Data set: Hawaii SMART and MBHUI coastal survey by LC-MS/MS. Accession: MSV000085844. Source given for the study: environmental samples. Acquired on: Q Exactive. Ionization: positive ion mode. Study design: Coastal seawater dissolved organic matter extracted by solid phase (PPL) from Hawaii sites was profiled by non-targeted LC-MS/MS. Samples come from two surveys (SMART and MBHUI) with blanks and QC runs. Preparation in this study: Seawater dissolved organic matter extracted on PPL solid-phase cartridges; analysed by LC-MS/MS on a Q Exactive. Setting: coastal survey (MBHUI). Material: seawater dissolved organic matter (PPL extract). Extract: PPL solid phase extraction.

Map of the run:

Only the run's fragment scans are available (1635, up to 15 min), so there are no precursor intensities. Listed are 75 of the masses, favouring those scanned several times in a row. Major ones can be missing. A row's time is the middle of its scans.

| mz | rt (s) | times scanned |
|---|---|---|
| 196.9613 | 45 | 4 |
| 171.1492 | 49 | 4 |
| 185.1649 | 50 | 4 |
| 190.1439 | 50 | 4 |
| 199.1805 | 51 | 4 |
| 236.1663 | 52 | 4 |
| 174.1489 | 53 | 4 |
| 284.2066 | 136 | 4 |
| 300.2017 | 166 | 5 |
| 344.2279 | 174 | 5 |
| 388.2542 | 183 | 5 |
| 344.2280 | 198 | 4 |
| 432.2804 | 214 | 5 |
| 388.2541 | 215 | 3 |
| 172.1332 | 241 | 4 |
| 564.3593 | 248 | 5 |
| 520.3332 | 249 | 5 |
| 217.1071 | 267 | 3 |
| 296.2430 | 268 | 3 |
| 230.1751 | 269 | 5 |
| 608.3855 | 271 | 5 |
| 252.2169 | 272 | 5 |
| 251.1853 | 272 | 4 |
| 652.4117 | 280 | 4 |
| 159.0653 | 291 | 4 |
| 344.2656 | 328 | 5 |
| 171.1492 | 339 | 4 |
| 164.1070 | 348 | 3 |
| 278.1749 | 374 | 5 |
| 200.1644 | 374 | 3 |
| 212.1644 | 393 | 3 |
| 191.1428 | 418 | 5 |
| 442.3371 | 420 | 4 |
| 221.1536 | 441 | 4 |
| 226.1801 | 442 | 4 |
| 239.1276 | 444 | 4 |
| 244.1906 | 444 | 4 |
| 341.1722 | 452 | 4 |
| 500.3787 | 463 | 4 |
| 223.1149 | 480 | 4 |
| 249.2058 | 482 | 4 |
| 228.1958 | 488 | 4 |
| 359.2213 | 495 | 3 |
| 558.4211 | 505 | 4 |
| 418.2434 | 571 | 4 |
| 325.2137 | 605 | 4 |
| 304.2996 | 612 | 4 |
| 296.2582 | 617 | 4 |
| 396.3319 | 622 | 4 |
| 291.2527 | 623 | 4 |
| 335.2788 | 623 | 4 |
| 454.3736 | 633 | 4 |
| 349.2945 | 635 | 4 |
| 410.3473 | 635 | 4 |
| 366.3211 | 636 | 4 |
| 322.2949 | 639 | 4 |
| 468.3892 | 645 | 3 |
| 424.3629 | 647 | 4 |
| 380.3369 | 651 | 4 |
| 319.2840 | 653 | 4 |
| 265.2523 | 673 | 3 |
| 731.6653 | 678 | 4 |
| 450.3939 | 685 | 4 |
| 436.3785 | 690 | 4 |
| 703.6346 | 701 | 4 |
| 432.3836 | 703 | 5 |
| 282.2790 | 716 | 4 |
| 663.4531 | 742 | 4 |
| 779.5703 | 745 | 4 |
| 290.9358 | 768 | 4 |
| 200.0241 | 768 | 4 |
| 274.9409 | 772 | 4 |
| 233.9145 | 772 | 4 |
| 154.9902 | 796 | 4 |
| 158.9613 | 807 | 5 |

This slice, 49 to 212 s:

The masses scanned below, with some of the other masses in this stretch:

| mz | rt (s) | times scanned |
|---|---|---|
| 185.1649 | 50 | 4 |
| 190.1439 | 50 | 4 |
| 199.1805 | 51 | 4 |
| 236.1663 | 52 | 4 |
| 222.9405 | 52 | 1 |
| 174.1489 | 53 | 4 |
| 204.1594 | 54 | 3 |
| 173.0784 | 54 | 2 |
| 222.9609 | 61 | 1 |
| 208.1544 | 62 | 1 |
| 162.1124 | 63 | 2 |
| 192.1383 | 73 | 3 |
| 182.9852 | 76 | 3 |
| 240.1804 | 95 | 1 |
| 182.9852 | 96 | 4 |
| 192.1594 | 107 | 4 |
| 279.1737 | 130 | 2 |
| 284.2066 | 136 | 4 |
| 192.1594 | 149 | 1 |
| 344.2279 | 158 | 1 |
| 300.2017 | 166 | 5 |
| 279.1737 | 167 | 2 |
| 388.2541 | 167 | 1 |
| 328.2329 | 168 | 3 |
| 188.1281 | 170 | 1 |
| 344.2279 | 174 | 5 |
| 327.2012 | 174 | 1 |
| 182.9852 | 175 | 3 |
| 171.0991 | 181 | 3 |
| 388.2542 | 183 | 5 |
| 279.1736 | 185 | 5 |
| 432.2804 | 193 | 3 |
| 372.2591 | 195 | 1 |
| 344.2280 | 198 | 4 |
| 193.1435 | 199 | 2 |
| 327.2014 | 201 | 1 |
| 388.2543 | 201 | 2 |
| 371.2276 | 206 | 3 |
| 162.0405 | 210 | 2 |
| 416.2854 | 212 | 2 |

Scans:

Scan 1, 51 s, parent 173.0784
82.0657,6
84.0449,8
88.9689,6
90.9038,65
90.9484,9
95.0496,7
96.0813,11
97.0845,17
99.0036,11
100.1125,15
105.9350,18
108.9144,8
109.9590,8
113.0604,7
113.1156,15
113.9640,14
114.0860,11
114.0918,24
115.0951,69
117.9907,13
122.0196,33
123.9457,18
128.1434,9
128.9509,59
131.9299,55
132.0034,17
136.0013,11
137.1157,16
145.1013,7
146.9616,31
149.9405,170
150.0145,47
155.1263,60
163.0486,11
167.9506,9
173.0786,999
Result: Likely inorganic or metal-containing ion. A better scan would help confirm this.

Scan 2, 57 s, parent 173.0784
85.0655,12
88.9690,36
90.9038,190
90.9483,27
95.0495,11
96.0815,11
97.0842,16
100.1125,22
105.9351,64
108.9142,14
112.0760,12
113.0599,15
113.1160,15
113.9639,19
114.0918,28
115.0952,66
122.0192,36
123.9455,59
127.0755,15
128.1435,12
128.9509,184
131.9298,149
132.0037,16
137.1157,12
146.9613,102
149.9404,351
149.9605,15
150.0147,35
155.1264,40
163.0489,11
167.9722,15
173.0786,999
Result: Likely inorganic or metal-containing ion.

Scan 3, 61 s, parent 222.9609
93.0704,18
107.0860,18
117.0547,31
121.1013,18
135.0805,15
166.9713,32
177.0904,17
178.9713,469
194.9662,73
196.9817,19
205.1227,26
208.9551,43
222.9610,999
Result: Mass differences fit CO to 194.9662, CO2 to 178.9713. No confident formula. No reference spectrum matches.

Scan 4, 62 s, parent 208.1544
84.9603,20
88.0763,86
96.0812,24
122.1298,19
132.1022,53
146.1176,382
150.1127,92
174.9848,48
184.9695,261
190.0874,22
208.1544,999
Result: C9H22NO4+; most likely C9H21NO4 as [M+H]+. No structure assigned.
Peak assignments:
  88.0763 C4H10NO+
  96.0812 C6H10N+
  132.1022 C6H14NO2+ (C3H8O2 lost)
  146.1176 C7H16NO2+ (C2H6O2 lost)
  150.1127 C6H16NO3+ (C3H6O lost)
  208.1544 precursor

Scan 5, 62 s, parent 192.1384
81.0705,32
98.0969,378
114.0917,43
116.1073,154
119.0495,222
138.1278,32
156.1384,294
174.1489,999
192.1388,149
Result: The ion is C12H18NO+.

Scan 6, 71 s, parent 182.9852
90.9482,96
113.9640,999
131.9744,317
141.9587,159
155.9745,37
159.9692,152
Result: Likely inorganic or metal-containing ion.

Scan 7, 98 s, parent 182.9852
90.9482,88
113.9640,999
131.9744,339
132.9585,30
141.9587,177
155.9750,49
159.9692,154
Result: Likely inorganic or metal-containing ion.

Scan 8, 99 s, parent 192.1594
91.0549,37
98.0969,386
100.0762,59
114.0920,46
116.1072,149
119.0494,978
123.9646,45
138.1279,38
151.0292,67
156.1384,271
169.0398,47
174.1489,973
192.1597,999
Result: [M+H]+ of C9H21NO3, probably Triisopropanolamine, CC(O)CN(CC(C)O)CC(C)O. Likely class: Organonitrogen compounds.
Peak assignments:
  98.0969 C6H12N+
  100.0762 C5H10NO+
  114.0920 C6H12NO+
  116.1072 C6H14NO+ (C3H8O2 lost)
  156.1384 C9H18NO+ (2 H2O lost)
  174.1489 C9H20NO2+ (H2O lost)
  192.1597 precursor
Possible structures for C9H21NO3 [M+H]+ (probability):
  Triisopropanolamine, CC(O)CN(CC(C)O)CC(C)O (0.71)
  something else (0.29)

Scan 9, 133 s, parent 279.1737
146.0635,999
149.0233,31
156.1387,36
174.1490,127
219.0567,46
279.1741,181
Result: Formula candidates: C12H27N2O3S+, score 0.77. If right, neutral C12H26N2O3S, [M+H]+. If C12H27N2O3S+: peaks explained: 174.1490 C9H20NO2+, 146.0635 C6H12NOS+. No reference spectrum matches.

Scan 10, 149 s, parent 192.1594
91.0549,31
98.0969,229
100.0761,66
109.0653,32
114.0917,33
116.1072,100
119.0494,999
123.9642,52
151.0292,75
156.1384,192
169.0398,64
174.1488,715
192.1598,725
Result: [M+H]+ of C9H21NO3, probably Triisopropanolamine, CC(O)CN(CC(C)O)CC(C)O. Likely class: Organonitrogen compounds.
Peak assignments:
  98.0969 C6H12N+
  100.0761 C5H10NO+
  116.1072 C6H14NO+ (C3H8O2 lost)
  156.1384 C9H18NO+ (2 H2O lost)
  174.1488 C9H20NO2+ (H2O lost)
  192.1598 precursor
Possible structures for C9H21NO3 [M+H]+ (probability):
  Triisopropanolamine, CC(O)CN(CC(C)O)CC(C)O (0.71)
  something else (0.29)

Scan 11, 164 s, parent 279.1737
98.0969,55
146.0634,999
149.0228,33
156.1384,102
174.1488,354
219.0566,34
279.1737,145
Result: Formula candidates: C12H27N2O3S+, score 0.78. If right, neutral C12H26N2O3S, [M+H]+. If C12H27N2O3S+: assigned ions: 174.1488 C9H20NO2+, 156.1384 C9H18NO+, 146.0634 C6H12NOS+, 98.0969 C6H12N+. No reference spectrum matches.

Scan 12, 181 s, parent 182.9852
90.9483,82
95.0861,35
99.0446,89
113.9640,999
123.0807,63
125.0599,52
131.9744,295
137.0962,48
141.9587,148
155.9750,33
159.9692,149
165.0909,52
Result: Likely iron adduct ion: FeC5H7N2O2+. A better scan would help confirm this.

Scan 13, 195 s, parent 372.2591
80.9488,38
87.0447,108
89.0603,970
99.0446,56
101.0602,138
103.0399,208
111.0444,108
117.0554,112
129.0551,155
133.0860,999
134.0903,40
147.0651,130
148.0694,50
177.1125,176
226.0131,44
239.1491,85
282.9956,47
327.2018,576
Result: Best ion formula, uncertain: C16H38NO8+.
Peak assignments:
  87.0447 C4H7O2+
  89.0603 C4H9O2+
  99.0446 C5H7O2+
  101.0602 C5H9O2+
  103.0399 C4H7O3+
  111.0444 C6H7O2+
  117.0554 C5H9O3+
  129.0551 C6H9O3+
  133.0860 C6H13O3+
  147.0651 C6H11O4+
  177.1125 C8H17O4+
  239.1491 C10H23O6+
  327.2018 C14H31O8+ (C2H7N lost)

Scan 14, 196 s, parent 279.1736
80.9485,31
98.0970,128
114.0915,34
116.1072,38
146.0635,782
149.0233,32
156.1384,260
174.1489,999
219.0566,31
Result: Formula candidates: C12H27N2O3S+, score 0.80. If right, neutral C12H26N2O3S, [M+H]+. If C12H27N2O3S+: assigned product ions: 174.1489 C9H20NO2+, 156.1384 C9H18NO+, 146.0635 C6H12NOS+, 98.0970 C6H12N+. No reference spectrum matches.

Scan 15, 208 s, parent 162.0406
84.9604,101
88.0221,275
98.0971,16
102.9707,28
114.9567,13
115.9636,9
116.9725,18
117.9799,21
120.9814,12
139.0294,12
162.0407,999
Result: Best ion formula, uncertain: C6H12NS2+.
Peak assignments:
  88.0221 C3H6NS+ (C3H6S lost)
  98.0971 C6H12N+ (S2 lost)
  162.0407 precursor
Possible structures (probability):
  3-hydroxypropyl N,N-dimethylcarbamodithioate, CN(C)C(=S)SCCCO as [M+H-H2O]+ (0.10)
  prop-2-enyl N,N-dimethylcarbamodithioate, C=CCSC(=S)N(C)C as [M+H]+ (0.09)
  something else (0.81)

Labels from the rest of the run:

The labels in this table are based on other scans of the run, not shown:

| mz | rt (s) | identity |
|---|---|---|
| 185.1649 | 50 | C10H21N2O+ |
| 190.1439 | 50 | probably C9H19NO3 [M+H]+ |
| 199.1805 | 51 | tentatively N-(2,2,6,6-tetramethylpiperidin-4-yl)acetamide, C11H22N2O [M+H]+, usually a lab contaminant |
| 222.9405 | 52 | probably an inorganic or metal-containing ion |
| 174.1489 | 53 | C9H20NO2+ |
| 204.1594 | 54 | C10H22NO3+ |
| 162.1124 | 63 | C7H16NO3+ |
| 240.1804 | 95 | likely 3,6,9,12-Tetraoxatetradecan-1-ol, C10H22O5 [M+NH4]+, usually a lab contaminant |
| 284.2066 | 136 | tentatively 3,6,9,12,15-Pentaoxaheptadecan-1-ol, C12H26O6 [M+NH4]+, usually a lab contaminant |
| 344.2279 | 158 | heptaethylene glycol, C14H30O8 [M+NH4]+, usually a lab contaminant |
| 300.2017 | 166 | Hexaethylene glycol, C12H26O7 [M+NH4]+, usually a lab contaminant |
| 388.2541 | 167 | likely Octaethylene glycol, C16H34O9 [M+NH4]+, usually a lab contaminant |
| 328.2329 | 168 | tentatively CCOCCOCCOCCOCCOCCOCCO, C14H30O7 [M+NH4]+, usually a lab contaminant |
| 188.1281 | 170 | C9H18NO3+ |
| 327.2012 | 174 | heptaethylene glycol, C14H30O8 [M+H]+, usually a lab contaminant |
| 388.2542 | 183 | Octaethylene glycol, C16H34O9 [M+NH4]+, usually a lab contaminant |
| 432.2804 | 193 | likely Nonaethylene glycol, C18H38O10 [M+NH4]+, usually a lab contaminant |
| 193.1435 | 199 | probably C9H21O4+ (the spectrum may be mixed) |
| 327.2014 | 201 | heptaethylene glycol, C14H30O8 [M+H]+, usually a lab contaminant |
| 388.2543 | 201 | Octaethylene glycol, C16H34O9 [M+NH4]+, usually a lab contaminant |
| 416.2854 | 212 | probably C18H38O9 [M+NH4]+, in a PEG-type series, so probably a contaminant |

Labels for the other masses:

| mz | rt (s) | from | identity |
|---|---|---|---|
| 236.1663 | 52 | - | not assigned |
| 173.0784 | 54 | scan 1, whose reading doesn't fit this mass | not assigned |
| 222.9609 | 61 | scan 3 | not assigned |
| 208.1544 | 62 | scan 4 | probably C9H21NO4 [M+H]+ |
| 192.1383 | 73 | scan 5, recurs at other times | probably C12H18NO+ (perhaps background, or a peak's tail) |
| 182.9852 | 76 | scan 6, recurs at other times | probably an inorganic or metal-containing ion (perhaps background, or a peak's tail) |
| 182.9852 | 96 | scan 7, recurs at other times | probably an inorganic or metal-containing ion (perhaps background, or a peak's tail) |
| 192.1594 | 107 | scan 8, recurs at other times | likely Triisopropanolamine, C9H21NO3 [M+H]+, usually a lab contaminant (perhaps background, or a peak's tail) |
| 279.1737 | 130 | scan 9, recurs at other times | not assigned (perhaps background, or a peak's tail) |
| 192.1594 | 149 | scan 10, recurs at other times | likely Triisopropanolamine, C9H21NO3 [M+H]+, usually a lab contaminant (perhaps background, or a peak's tail) |
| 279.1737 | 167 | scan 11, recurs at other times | not assigned (perhaps background, or a peak's tail) |
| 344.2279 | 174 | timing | probably [M+NH4]+ of the molecule that gives 327.2012 (heptaethylene glycol), usually a lab contaminant |
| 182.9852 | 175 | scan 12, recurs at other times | probably an iron adduct ion (perhaps background, or a peak's tail) |
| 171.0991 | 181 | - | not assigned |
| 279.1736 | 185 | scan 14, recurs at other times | not assigned (perhaps background, or a peak's tail) |
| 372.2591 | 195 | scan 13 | tentatively C16H38NO8+, in a PEG-type series, so probably a contaminant |
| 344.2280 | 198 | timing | probably [M+NH4]+ of the molecule that gives 327.2014 (heptaethylene glycol), usually a lab contaminant |
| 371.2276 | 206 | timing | probably [M+H]+ of the molecule that gives 388.2543 (Octaethylene glycol), usually a lab contaminant |
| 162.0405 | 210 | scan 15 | tentatively C6H12NS2+ |

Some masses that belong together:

- At 174 s, 2 masses probably come from one molecule, heptaethylene glycol (C14H30O8), usually a lab contaminant: 327.2012 [M+H]+ and 344.2279 [M+NH4]+.
- At 201 s, 2 masses probably come from one molecule, heptaethylene glycol (C14H30O8), usually a lab contaminant: 327.2014 [M+H]+ and 344.2280 [M+NH4]+.
- At 201 s, 2 masses probably come from one molecule, Octaethylene glycol (C16H34O9), usually a lab contaminant: 388.2543 [M+NH4]+ and 371.2276 [M+H]+.